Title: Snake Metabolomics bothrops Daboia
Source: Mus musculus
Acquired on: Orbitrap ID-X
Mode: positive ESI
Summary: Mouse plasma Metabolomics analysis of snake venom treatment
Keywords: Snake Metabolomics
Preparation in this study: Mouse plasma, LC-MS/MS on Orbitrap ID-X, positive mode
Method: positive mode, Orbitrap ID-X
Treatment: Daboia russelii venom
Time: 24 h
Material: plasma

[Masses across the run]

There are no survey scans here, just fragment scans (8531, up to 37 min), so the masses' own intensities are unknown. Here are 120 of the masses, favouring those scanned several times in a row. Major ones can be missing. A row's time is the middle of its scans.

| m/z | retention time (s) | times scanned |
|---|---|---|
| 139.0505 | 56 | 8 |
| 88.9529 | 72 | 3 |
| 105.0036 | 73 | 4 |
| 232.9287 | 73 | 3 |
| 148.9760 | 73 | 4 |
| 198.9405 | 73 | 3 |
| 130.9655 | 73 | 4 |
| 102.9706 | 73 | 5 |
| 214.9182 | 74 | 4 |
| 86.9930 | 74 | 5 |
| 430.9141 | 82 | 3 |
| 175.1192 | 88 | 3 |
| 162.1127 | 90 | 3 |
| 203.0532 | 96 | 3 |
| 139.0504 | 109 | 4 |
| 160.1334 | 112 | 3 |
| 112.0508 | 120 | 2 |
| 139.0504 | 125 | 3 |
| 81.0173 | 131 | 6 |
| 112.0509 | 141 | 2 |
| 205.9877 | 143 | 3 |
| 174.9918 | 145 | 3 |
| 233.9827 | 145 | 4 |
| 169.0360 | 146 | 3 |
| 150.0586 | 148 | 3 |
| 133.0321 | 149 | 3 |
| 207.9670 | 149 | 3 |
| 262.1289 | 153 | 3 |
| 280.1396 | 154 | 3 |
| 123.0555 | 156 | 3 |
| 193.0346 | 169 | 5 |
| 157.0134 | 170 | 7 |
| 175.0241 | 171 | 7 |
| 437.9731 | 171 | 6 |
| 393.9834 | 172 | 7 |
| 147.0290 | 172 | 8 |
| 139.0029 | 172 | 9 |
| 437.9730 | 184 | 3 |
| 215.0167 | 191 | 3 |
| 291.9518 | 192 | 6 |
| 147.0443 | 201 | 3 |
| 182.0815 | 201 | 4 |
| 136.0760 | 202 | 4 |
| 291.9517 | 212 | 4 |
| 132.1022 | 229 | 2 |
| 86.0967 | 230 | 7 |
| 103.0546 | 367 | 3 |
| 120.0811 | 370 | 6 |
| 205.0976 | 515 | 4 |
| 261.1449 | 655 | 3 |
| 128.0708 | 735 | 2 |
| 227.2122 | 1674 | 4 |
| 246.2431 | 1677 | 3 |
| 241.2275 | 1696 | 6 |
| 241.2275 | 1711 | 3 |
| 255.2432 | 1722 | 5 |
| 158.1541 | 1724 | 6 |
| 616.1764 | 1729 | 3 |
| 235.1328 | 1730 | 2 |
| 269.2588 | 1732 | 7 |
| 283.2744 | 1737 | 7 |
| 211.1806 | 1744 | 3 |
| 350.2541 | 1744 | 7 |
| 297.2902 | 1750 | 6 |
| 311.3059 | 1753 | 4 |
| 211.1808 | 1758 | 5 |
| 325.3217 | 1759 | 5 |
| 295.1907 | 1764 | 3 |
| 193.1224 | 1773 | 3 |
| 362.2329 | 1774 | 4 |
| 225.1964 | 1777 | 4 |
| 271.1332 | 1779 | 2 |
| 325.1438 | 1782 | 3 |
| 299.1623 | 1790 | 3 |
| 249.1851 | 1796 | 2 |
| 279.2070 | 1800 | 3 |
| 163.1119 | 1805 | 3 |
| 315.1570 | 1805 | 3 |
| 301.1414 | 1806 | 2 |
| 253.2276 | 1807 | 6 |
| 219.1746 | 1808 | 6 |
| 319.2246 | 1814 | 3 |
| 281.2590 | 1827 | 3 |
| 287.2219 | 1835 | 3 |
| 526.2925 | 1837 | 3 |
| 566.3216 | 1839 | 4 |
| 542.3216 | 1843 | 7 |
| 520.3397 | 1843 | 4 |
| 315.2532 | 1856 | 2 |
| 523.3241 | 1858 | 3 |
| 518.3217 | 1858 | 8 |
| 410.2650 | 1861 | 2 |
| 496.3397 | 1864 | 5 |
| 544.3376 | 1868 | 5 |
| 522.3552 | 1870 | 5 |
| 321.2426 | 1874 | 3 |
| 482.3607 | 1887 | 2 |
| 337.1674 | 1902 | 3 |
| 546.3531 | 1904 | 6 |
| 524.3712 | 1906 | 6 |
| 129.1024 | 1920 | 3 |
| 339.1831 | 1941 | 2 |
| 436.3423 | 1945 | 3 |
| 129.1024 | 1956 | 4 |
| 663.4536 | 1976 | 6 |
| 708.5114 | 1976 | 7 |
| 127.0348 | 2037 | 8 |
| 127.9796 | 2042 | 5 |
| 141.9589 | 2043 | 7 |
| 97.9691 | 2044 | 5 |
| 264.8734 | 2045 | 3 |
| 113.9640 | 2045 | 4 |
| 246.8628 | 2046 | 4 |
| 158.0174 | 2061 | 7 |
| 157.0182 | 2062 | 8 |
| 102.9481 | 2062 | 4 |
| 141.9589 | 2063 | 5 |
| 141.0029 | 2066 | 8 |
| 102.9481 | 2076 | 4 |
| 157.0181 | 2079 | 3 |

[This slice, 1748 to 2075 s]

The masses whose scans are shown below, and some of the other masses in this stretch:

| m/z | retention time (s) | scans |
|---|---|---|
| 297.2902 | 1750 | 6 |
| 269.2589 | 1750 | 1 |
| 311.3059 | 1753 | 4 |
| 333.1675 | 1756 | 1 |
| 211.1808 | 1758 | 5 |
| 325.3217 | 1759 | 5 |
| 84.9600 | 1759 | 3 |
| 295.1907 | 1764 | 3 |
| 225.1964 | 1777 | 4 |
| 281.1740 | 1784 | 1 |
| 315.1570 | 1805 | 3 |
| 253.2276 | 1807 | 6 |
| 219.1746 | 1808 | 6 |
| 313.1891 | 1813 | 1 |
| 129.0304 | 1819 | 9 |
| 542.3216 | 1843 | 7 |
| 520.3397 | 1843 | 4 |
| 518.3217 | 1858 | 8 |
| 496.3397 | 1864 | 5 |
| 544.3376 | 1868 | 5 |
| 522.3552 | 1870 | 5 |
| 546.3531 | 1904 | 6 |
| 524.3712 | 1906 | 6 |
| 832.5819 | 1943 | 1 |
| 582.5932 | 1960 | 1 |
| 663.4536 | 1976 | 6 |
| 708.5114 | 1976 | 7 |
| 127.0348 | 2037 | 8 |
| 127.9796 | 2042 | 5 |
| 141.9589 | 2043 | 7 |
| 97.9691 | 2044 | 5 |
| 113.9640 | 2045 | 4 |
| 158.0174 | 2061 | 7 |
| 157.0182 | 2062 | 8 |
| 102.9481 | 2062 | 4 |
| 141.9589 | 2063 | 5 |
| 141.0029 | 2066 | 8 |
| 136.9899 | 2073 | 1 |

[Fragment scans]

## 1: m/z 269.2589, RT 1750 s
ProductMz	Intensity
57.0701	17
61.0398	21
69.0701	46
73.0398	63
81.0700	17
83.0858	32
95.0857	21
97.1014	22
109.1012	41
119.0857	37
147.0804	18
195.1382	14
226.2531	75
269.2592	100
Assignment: Tentative composition C16H33N2O+. A better scan would help confirm this. Confidence 0.56.
Annotated peaks: 269.2592: precursor | 226.2531: C15H32N+ (HNCO lost) | 119.0857: C9H11+ | 109.1012: C8H13+ | 97.1014: C7H13+ | 95.0857: C7H11+ | 83.0858: C6H11+ | 81.0700: C6H9+ | 73.0398: C2H5N2O+ | 69.0701: C5H9+ | 57.0701: C4H9+

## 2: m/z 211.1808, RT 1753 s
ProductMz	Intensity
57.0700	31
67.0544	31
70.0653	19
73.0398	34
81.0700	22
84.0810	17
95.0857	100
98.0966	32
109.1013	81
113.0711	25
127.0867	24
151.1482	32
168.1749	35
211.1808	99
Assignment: Ion C12H23N2O+, likely [M+H]+ of C12H22N2O; structure open. Confidence 0.81.
Annotated peaks: 211.1808: precursor | 168.1749: C11H22N+ (HNCO lost) | 151.1482: C11H19+ (CH4N2O lost) | 127.0867: C6H11N2O+ (C6H12 lost) | 113.0711: C5H9N2O+ (C7H14 lost) | 109.1013: C8H13+ | 98.0966: C6H12N+ | 95.0857: C7H11+ | 84.0810: C5H10N+ | 81.0700: C6H9+ | 73.0398: C2H5N2O+ | 70.0653: C4H8N+ | 67.0544: C5H7+ | 57.0700: C4H9+

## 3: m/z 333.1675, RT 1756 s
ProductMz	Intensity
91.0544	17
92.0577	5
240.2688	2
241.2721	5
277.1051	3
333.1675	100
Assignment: Ion C17H26NaO5+, likely [M+Na]+ of C17H26O5; structure open. Another ion of the same compound would help confirm this. Confidence 0.84.
Annotated peaks: 333.1675: precursor | 277.1051: C13H18NaO5+ (C4H8 lost) | 91.0544: C7H7+

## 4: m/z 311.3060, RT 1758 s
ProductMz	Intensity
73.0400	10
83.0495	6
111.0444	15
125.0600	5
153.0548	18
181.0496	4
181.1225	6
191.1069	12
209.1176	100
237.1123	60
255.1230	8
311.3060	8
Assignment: Composition C19H39N2O+; not identified further. A better scan would help confirm this. Some main peaks are unassigned, so the spectrum may be mixed.

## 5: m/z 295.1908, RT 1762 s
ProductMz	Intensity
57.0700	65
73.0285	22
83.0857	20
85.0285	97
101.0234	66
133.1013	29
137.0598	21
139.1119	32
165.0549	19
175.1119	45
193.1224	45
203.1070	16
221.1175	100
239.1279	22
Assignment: Ion C17H27O4+, likely [M+H]+ of C17H26O4; structure open. Confidence 0.87.
Annotated peaks: 239.1279: C13H19O4+ (C4H8 lost) | 221.1175: C13H17O3+ (C4H10O lost) | 193.1224: C12H17O2+ | 175.1119: C12H15O+ | 165.0549: C9H9O3+ | 139.1119: C9H15O+ | 137.0598: C8H9O2+ | 133.1013: C10H13+ | 101.0234: C4H5O3+ | 85.0285: C4H5O2+ | 83.0857: C6H11+ | 73.0285: C3H5O2+ | 57.0700: C4H9+

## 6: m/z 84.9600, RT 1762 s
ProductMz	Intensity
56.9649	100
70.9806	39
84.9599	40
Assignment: Likely calcium adduct ion: CaCHO2+. Confidence 0.93.

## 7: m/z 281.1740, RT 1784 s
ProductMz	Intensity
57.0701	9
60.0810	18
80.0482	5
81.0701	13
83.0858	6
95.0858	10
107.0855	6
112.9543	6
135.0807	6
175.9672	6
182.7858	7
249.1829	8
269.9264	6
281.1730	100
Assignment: Tentative composition C14H26NaO4+. A better scan would help confirm this.

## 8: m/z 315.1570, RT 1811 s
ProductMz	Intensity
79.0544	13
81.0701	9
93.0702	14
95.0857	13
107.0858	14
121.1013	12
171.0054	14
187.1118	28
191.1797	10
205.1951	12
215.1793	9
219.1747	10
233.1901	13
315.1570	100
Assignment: Tentative composition C17H24NaO4+. Confidence 0.79.
Annotated peaks: 315.1570: precursor | 219.1747: C15H23O+ (C2HNaO3 lost) | 191.1797: C14H23+ | 187.1118: C13H15O+ | 121.1013: C9H13+ | 107.0858: C8H11+ | 95.0857: C7H11+ | 93.0702: C7H9+ | 81.0701: C6H9+ | 79.0544: C6H7+

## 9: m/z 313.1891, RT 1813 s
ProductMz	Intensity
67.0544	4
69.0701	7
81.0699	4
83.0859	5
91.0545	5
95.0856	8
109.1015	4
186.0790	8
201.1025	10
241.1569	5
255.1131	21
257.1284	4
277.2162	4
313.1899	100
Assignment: No confident formula. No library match.

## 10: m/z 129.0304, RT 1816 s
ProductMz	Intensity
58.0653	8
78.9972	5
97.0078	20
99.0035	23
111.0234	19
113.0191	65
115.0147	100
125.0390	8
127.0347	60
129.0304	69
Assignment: Likely magnesium adduct ion: MgC6H5N2+. Confidence 0.94.

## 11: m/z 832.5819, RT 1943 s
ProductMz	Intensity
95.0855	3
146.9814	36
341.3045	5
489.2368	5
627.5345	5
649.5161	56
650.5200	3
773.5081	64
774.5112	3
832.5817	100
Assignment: Ion C46H84NNaO8P+, likely [M+Na]+ of C46H84NO8P; structure open. Confidence 0.77. Class: Glycerophospholipids.
Annotated peaks: 832.5817: precursor | 773.5081: C43H75NaO8P+ (C3H9N lost) | 489.2368: C25H39NaO6P+ | 341.3045: C21H41O3+ | 146.9814: C2H5NaO4P+ | 95.0855: C7H11+

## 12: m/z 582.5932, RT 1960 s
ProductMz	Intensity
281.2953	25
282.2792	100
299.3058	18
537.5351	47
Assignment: [M+NH4]+ of C36H72N2O2; a weak lead is N-[2-(hexadecanoylamino)ethyl]octadecanamide, CCCCCCCCCCCCCCCCCC(=O)NCCNC(=O)CCCCCCCCCCCCCCC or something close to it. Confidence 0.64.
Annotated peaks: 537.5351: C34H69N2O2+ (C2H7N lost) | 299.3058: C18H39N2O+ | 282.2792: C18H36NO+ | 281.2953: C18H37N2+

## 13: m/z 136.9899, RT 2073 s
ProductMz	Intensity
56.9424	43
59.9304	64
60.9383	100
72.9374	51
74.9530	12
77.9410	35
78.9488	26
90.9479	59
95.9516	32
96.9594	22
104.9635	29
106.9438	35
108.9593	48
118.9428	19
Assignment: Likely inorganic or metal-containing ion. Confidence 0.80.

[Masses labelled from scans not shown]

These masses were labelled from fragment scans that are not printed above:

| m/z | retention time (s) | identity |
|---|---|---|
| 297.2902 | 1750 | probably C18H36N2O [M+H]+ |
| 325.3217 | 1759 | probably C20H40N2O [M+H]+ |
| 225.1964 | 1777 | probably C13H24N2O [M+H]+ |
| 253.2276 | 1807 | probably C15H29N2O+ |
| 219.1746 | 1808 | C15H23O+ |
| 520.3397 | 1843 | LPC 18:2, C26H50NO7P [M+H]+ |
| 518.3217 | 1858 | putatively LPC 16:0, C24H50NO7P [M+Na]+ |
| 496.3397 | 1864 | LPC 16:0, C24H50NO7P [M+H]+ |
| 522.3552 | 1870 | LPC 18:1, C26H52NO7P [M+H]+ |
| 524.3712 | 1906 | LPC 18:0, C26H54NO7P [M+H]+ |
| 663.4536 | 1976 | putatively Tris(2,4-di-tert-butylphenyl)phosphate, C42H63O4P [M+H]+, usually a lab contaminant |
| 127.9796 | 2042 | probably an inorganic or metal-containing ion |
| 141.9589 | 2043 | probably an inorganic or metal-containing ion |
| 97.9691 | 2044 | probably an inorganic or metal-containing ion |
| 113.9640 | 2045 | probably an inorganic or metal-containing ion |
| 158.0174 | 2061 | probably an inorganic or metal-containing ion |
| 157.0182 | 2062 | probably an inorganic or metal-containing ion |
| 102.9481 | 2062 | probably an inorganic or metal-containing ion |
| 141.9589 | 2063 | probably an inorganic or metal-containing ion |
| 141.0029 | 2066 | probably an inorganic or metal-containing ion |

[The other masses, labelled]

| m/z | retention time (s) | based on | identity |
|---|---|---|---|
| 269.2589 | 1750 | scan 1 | tentatively C16H33N2O+ |
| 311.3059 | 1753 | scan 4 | probably C19H39N2O+ (the spectrum may be mixed) |
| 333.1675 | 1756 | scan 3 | probably C17H26O5 [M+Na]+ |
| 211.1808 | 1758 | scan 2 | probably C12H22N2O [M+H]+ |
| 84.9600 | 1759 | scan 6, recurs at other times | probably a calcium adduct ion (perhaps background, or a peak's tail) |
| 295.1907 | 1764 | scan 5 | probably C17H26O4 [M+H]+ |
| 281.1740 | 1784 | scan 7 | tentatively C14H26NaO4+ |
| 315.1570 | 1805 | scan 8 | tentatively C17H24NaO4+ |
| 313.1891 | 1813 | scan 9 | no label |
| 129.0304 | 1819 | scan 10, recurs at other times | probably a magnesium adduct ion (perhaps background, or a peak's tail) |
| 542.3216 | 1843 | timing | probably [M+Na]+ of the molecule that gives 520.3397 (LPC 18:2) |
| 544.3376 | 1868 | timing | probably [M+Na]+ of the molecule that gives 522.3552 (LPC 18:1) |
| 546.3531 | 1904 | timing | probably [M+Na]+ of the molecule that gives 524.3712 (LPC 18:0) |
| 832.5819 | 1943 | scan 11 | probably C46H84NO8P [M+Na]+ |
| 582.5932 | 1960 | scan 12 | tentatively N-[2-(hexadecanoylamino)ethyl]octadecanamide or an isomer, C36H72N2O2 [M+NH4]+, usually a lab contaminant |
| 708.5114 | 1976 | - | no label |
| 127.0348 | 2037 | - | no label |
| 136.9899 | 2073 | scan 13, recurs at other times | probably an inorganic or metal-containing ion (perhaps background, or a peak's tail) |

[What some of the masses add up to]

- At 1843 s, 2 masses probably come from one molecule, LPC 18:2 (C26H50NO7P): 520.3397 [M+H]+ and 542.3216 [M+Na]+.
- At 1870 s, 2 masses probably come from one molecule, LPC 18:1 (C26H52NO7P): 522.3552 [M+H]+ and 544.3376 [M+Na]+.
- At 1906 s, 2 masses probably come from one molecule, LPC 18:0 (C26H54NO7P): 524.3712 [M+H]+ and 546.3531 [M+Na]+.